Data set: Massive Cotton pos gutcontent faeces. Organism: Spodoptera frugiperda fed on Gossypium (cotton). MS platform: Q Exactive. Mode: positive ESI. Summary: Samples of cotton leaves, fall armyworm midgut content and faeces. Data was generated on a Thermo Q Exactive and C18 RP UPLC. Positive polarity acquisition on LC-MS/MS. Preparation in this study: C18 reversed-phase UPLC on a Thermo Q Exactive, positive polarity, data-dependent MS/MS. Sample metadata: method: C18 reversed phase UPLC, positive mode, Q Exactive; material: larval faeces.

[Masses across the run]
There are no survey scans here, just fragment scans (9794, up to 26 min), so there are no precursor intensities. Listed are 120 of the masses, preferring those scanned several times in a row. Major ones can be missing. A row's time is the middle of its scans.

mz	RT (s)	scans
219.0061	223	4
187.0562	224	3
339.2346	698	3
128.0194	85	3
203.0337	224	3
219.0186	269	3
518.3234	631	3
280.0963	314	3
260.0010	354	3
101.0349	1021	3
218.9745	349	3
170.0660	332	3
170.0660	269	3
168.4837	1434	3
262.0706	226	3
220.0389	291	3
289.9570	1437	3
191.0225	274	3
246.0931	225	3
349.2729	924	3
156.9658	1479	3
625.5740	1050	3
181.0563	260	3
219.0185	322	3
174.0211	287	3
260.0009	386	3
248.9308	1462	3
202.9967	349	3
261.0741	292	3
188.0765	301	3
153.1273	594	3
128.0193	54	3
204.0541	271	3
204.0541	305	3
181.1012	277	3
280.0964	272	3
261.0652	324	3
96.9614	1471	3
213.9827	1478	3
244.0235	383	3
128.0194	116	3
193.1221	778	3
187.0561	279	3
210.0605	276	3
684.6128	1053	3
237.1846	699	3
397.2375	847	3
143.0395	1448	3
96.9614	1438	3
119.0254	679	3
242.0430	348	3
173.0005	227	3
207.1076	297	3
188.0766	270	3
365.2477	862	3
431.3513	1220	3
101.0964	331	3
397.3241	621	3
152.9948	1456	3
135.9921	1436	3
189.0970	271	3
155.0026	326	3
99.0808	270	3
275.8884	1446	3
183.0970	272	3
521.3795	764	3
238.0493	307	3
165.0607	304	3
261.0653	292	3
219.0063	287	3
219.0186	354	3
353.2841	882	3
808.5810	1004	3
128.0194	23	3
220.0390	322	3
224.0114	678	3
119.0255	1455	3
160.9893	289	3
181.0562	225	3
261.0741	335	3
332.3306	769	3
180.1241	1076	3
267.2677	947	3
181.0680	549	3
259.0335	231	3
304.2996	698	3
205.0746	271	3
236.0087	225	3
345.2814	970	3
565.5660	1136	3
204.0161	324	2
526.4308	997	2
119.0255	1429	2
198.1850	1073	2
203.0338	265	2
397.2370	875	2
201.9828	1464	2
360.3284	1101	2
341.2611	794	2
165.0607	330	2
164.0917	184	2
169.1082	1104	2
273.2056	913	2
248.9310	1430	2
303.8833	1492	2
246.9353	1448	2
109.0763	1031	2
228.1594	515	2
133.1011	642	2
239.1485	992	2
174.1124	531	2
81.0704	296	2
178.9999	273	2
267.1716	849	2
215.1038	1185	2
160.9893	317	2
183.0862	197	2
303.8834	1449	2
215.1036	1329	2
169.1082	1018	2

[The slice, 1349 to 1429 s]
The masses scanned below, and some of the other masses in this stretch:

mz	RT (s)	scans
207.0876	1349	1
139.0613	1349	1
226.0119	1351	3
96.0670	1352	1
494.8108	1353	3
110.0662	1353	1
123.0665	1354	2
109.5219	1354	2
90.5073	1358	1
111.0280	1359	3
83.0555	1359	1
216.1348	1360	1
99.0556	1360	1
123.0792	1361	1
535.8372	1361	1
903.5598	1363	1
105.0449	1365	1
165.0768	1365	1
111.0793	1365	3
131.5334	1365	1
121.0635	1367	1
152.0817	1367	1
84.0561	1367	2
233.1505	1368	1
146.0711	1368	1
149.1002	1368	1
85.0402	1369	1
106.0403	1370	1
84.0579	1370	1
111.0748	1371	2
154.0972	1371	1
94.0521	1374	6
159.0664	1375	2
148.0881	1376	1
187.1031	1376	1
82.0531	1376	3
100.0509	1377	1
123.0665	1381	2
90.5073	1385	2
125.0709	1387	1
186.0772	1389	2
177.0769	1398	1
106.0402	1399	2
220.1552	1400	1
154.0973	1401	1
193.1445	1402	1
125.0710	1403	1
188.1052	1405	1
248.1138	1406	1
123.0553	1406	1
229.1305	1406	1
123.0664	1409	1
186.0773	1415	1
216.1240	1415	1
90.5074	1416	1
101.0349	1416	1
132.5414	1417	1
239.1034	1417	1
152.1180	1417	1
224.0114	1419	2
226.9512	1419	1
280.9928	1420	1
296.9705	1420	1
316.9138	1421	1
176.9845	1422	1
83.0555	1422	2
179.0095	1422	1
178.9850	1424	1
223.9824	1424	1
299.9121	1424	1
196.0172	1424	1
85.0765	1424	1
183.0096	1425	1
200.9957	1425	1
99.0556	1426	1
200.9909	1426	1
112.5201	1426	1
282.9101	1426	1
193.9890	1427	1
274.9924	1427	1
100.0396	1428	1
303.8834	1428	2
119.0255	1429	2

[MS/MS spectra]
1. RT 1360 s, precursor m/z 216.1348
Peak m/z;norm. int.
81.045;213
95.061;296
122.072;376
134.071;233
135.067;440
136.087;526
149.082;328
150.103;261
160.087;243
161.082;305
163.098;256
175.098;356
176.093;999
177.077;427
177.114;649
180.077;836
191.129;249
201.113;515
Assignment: By mass alone: 150.103 C8H12N3+, 95.061 C5H7N2+, 81.045 C4H5N2+. Formula: undetermined. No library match.

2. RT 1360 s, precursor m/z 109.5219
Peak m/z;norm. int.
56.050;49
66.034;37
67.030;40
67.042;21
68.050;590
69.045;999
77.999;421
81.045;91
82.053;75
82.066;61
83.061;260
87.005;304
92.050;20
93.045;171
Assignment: Formula: undetermined. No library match.

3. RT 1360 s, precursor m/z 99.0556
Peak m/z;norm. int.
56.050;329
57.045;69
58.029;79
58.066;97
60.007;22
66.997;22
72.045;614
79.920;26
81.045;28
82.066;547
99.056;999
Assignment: Ion C4H7N2O+, likely [M+H]+ of C4H6N2O; structure open. Confidence 0.86.
Peaks:
56.050 = C3H6N+ (HNCO lost)
57.045 = C2H5N2+ (C2H2O lost)
58.029 = C2H4NO+ (C2H3N lost)
72.045 = C3H6NO+ (HCN lost)
81.045 = C4H5N2+ (H2O lost)
99.056 = C4H7N2O+ (precursor)

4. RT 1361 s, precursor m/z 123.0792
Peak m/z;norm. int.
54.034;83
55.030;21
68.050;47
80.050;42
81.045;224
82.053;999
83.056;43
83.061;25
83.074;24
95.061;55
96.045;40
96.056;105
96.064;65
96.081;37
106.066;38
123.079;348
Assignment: By mass alone: 96.056 C4H6N3+, 95.061 C5H7N2+, 81.045 C4H5N2+, 54.034 C3H4N+. Formula: undetermined. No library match.

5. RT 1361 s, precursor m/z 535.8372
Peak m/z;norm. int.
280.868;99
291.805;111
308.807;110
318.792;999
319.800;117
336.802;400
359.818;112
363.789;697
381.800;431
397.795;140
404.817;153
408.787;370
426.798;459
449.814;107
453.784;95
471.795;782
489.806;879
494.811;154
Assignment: Likely inorganic or metal-containing ion. Confidence 0.80.

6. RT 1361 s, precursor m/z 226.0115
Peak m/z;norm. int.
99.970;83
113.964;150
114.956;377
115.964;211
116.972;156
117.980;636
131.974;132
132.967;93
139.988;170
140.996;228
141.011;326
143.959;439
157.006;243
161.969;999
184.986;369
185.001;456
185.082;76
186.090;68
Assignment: Likely inorganic or metal-containing ion. Confidence 0.80.

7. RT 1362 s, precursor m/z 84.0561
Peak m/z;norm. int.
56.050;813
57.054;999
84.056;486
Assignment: Ion C3H6N3+, likely [M+H]+ of C3H5N3; structure open.

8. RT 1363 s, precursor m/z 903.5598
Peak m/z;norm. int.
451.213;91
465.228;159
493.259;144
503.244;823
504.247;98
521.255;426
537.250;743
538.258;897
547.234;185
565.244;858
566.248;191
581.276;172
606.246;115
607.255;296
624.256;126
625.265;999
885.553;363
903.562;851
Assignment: [M+H]+ of C55H74N4O7; a weak lead is C=Cc1c(C)c2cc3nc(c4c5nc(cc6[nH]c(cc1[nH]2)c(C)c6CC)C(C)=C5C(=O)OC4(O)C(=O)OC)C(CCC(=O)OCC=C(C)CCCC(C)CCCC(C)CCCC(C)C)C3C or something close to it. Confidence 0.61. Class: Tetrapyrroles and derivatives.
Peaks:
493.259 = C30H37O6+
537.250 = C32H33N4O4+
538.258 = C29H36N3O7+
547.234 = C33H31N4O4+
565.244 = C33H33N4O5+
581.276 = C34H37N4O5+
607.255 = C35H35N4O6+
625.265 = C35H37N4O7+
885.553 = C55H73N4O6+ (H2O lost)
903.562 = C55H75N4O7+ (precursor)

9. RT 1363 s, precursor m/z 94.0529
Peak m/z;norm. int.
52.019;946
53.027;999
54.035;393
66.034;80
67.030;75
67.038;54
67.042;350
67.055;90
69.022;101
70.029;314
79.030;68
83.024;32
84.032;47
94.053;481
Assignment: Mass differences fit HCN to 67.042. By mass alone: 79.030 C4H3N2+, 67.030 C3H3N2+, 66.034 C4H4N+, 54.035 C3H4N+, 52.019 C3H2N+. Formula: undetermined. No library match.

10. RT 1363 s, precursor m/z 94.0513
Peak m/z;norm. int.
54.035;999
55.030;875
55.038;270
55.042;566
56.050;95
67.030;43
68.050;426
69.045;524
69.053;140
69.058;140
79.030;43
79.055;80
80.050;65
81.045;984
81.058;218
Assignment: By mass alone: 81.045 C4H5N2+, 80.050 C5H6N+, 56.050 C3H6N+, 55.030 C2H3N2+, 54.035 C3H4N+. Formula: undetermined. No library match.

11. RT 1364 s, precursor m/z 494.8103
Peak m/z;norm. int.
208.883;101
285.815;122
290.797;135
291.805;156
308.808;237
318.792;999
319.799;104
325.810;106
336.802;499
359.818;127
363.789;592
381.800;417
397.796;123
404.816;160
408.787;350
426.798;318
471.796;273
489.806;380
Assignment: Likely inorganic or metal-containing ion. Confidence 0.80.

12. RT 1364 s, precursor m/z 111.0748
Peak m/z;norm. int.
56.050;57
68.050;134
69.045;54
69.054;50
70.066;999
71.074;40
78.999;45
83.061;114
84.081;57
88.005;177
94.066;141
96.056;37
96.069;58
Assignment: Formula: undetermined. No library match.

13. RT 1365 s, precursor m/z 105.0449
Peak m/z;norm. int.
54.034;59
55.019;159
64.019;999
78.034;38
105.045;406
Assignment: Ion formula probably C6H5N2+. May be an in-source fragment. Confidence 0.90.
Peaks:
64.019 = C4H2N+ (C2H3N lost)
105.045 = C6H5N2+ (precursor)

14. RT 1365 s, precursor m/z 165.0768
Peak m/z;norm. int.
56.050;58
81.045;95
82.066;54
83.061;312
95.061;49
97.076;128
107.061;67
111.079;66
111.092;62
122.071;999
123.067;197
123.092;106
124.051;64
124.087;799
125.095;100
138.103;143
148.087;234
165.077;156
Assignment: Ion C7H9N4O+, likely [M+H]+ of C7H8N4O; structure open. Confidence 0.87.
Peaks:
56.050 = C3H6N+
81.045 = C4H5N2+ (C3H4N2O lost)
82.066 = C5H8N+ (C2HN3O lost)
83.061 = C4H7N2+ (C3H2N2O lost)
95.061 = C5H7N2+ (C2H2N2O lost)
97.076 = C5H9N2+ (C2N2O lost)
107.061 = C6H7N2+ (CH2N2O lost)
122.071 = C6H8N3+ (HNCO lost)
123.067 = C5H7N4+ (C2H2O lost)
124.051 = C5H6N3O+ (C2H3N lost)
165.077 = C7H9N4O+ (precursor)

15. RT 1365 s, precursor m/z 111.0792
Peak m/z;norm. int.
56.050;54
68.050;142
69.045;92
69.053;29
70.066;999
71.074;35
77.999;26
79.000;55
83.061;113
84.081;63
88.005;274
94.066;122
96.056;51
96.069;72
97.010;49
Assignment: By mass alone: 96.056 C4H6N3+, 83.061 C4H7N2+, 70.066 C4H8N+, 69.045 C3H5N2+, 68.050 C4H6N+, 56.050 C3H6N+. Formula: undetermined. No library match.

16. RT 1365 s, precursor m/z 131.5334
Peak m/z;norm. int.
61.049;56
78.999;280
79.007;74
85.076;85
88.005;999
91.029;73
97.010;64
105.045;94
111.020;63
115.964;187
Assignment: Formula: undetermined. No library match.

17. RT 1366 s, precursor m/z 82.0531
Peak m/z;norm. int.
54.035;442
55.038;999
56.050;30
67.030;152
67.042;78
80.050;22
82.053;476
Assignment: By mass alone: 67.030 C3H3N2+, 54.035 C3H4N+. Formula: undetermined. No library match.

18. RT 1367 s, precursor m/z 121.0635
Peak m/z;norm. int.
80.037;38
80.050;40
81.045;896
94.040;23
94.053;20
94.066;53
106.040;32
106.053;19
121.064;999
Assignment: By mass alone: 81.045 C4H5N2+. Formula: undetermined. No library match.

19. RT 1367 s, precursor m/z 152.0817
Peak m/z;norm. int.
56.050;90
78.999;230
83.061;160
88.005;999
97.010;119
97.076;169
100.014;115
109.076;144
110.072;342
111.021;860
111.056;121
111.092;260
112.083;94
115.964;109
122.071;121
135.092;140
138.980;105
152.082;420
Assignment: Ion formula C7H10N3O+; adduct and structure open. Another ion of the same compound would help confirm this.

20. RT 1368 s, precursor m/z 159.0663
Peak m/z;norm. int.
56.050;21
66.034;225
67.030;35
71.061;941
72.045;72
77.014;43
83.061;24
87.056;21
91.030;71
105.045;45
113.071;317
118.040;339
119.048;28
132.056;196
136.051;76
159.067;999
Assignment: Ion formula C8H7N4+; adduct and structure open.

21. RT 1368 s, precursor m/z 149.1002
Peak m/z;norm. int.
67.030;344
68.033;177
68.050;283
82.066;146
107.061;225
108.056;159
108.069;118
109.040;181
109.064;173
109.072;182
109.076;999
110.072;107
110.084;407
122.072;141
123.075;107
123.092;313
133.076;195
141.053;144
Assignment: Formula: undetermined. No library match.

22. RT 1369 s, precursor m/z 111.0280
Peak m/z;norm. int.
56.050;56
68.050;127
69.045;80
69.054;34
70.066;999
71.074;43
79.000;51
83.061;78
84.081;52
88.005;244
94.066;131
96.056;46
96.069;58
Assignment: By mass alone: 56.050 C3H6N+. Formula: undetermined. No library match.

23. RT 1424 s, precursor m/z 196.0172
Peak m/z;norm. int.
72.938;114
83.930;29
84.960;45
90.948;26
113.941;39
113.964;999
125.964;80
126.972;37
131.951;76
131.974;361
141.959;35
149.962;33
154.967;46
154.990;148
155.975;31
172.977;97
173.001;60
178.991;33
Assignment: Likely inorganic or metal-containing ion. Confidence 0.80.

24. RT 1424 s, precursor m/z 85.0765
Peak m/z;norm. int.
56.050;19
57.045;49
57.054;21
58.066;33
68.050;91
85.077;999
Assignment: Mass differences fit NH3 to 68.050, HCN to 58.066, C2H4 to 57.045. By mass alone: 68.050 C4H6N+, 58.066 C3H8N+, 57.045 C2H5N2+, 56.050 C3H6N+. Formula: undetermined. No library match.

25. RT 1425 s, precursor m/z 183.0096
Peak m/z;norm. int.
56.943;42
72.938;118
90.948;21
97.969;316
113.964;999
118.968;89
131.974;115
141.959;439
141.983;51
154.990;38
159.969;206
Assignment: Likely inorganic or metal-containing ion. Confidence 0.80.

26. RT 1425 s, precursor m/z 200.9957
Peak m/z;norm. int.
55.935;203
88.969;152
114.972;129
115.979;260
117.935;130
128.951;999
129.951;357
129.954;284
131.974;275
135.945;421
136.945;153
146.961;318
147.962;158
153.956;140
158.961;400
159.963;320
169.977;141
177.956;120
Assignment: Likely inorganic or metal-containing ion. Confidence 0.80.

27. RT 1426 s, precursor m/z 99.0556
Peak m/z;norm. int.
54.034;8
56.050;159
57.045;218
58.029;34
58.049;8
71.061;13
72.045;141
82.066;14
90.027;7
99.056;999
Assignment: Ion formula probably C4H7N2O+. Confidence 0.80.
Peaks:
56.050 = C3H6N+ (HNCO lost)
57.045 = C2H5N2+ (C2H2O lost)
58.029 = C2H4NO+ (C2H3N lost)
71.061 = C3H7N2+ (CO lost)
72.045 = C3H6NO+ (HCN lost)
99.056 = C4H7N2O+ (precursor)

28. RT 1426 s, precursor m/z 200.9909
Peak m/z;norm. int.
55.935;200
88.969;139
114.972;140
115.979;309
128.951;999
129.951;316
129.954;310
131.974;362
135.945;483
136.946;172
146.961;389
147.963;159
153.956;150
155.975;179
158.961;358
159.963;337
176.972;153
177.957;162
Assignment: Likely inorganic or metal-containing ion. Confidence 0.80.

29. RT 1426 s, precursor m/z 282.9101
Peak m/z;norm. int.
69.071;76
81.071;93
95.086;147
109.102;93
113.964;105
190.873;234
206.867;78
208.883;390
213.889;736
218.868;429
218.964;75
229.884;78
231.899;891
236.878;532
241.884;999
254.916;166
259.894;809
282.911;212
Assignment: Likely inorganic or metal-containing ion. Confidence 0.80.

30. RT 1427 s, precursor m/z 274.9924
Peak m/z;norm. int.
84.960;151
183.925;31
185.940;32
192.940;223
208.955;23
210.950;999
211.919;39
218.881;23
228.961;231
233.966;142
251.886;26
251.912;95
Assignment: Likely inorganic or metal-containing ion. Confidence 0.80.

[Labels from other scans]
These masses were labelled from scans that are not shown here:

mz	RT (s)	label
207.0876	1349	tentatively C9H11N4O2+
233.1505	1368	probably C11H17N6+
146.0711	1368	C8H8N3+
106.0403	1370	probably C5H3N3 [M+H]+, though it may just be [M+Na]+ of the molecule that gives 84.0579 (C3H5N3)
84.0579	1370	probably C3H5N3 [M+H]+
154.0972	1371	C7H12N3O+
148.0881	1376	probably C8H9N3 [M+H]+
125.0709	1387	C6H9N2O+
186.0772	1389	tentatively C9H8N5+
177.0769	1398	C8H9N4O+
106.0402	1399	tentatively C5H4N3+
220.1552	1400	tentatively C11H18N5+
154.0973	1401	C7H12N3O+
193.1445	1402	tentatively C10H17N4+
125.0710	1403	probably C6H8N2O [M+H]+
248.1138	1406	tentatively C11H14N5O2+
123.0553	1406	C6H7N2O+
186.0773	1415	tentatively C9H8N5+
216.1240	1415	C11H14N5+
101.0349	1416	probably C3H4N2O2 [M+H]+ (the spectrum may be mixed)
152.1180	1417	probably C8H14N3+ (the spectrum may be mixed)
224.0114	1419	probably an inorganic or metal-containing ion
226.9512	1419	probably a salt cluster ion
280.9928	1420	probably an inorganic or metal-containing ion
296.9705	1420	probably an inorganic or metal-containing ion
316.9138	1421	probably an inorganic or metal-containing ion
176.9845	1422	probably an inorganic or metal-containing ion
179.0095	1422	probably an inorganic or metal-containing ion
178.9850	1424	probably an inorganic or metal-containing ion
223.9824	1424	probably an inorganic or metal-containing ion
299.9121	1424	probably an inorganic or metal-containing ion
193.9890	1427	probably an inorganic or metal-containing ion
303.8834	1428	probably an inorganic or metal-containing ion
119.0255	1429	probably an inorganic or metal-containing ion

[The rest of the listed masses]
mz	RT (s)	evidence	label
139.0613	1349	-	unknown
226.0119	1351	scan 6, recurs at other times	probably an inorganic or metal-containing ion (perhaps background, or a peak's tail)
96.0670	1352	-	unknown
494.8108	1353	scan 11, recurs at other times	probably an inorganic or metal-containing ion (perhaps background, or a peak's tail)
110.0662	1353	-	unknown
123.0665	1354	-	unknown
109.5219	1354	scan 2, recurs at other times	unknown (perhaps background, or a peak's tail)
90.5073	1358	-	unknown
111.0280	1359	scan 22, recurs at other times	unknown (perhaps background, or a peak's tail)
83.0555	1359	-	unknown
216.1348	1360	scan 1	unknown
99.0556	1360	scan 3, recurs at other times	probably C4H6N2O [M+H]+ (perhaps background, or a peak's tail)
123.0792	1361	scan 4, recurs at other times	unknown (perhaps background, or a peak's tail)
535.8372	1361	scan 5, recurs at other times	probably an inorganic or metal-containing ion (perhaps background, or a peak's tail)
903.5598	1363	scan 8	tentatively C=Cc1c(C)c2cc3nc(c4c5nc(cc6[nH]c(cc1[nH]2)c(C)c6CC)C(C)=C5C(=O)OC4(O)C(=O)OC)C(CCC(=O)OCC=C(C)CCCC(C)CCCC(C)CCCC(C)C)C3C or an isomer, C55H74N4O7 [M+H]+
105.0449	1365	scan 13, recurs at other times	tentatively C6H5N2+ (perhaps background, or a peak's tail)
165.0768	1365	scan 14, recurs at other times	probably C7H8N4O [M+H]+ (perhaps background, or a peak's tail)
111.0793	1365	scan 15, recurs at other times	unknown (perhaps background, or a peak's tail)
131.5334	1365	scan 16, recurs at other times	unknown (perhaps background, or a peak's tail)
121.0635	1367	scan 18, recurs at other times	unknown (perhaps background, or a peak's tail)
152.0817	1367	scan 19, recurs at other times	probably C7H10N3O+ (perhaps background, or a peak's tail)
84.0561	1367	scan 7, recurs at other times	probably C3H5N3 [M+H]+ (perhaps background, or a peak's tail)
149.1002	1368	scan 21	unknown
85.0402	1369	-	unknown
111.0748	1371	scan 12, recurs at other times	unknown (perhaps background, or a peak's tail)
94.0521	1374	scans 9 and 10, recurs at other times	unknown (perhaps background, or a peak's tail)
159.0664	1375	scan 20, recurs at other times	probably C8H7N4+ (perhaps background, or a peak's tail)
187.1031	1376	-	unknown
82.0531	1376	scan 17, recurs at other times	unknown (perhaps background, or a peak's tail)
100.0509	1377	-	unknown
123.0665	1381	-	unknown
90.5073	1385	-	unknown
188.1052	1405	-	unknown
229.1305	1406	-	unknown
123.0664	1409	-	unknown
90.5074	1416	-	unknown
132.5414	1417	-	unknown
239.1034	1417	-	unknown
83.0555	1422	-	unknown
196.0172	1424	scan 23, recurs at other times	probably an inorganic or metal-containing ion (perhaps background, or a peak's tail)
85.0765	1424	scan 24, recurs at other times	unknown (perhaps background, or a peak's tail)
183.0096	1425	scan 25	probably an inorganic or metal-containing ion
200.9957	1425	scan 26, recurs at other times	probably an inorganic or metal-containing ion (perhaps background, or a peak's tail)
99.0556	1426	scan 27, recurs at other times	tentatively C4H7N2O+ (perhaps background, or a peak's tail)
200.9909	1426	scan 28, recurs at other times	probably an inorganic or metal-containing ion (perhaps background, or a peak's tail)
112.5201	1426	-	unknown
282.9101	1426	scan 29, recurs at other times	probably an inorganic or metal-containing ion (perhaps background, or a peak's tail)
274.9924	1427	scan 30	probably an inorganic or metal-containing ion
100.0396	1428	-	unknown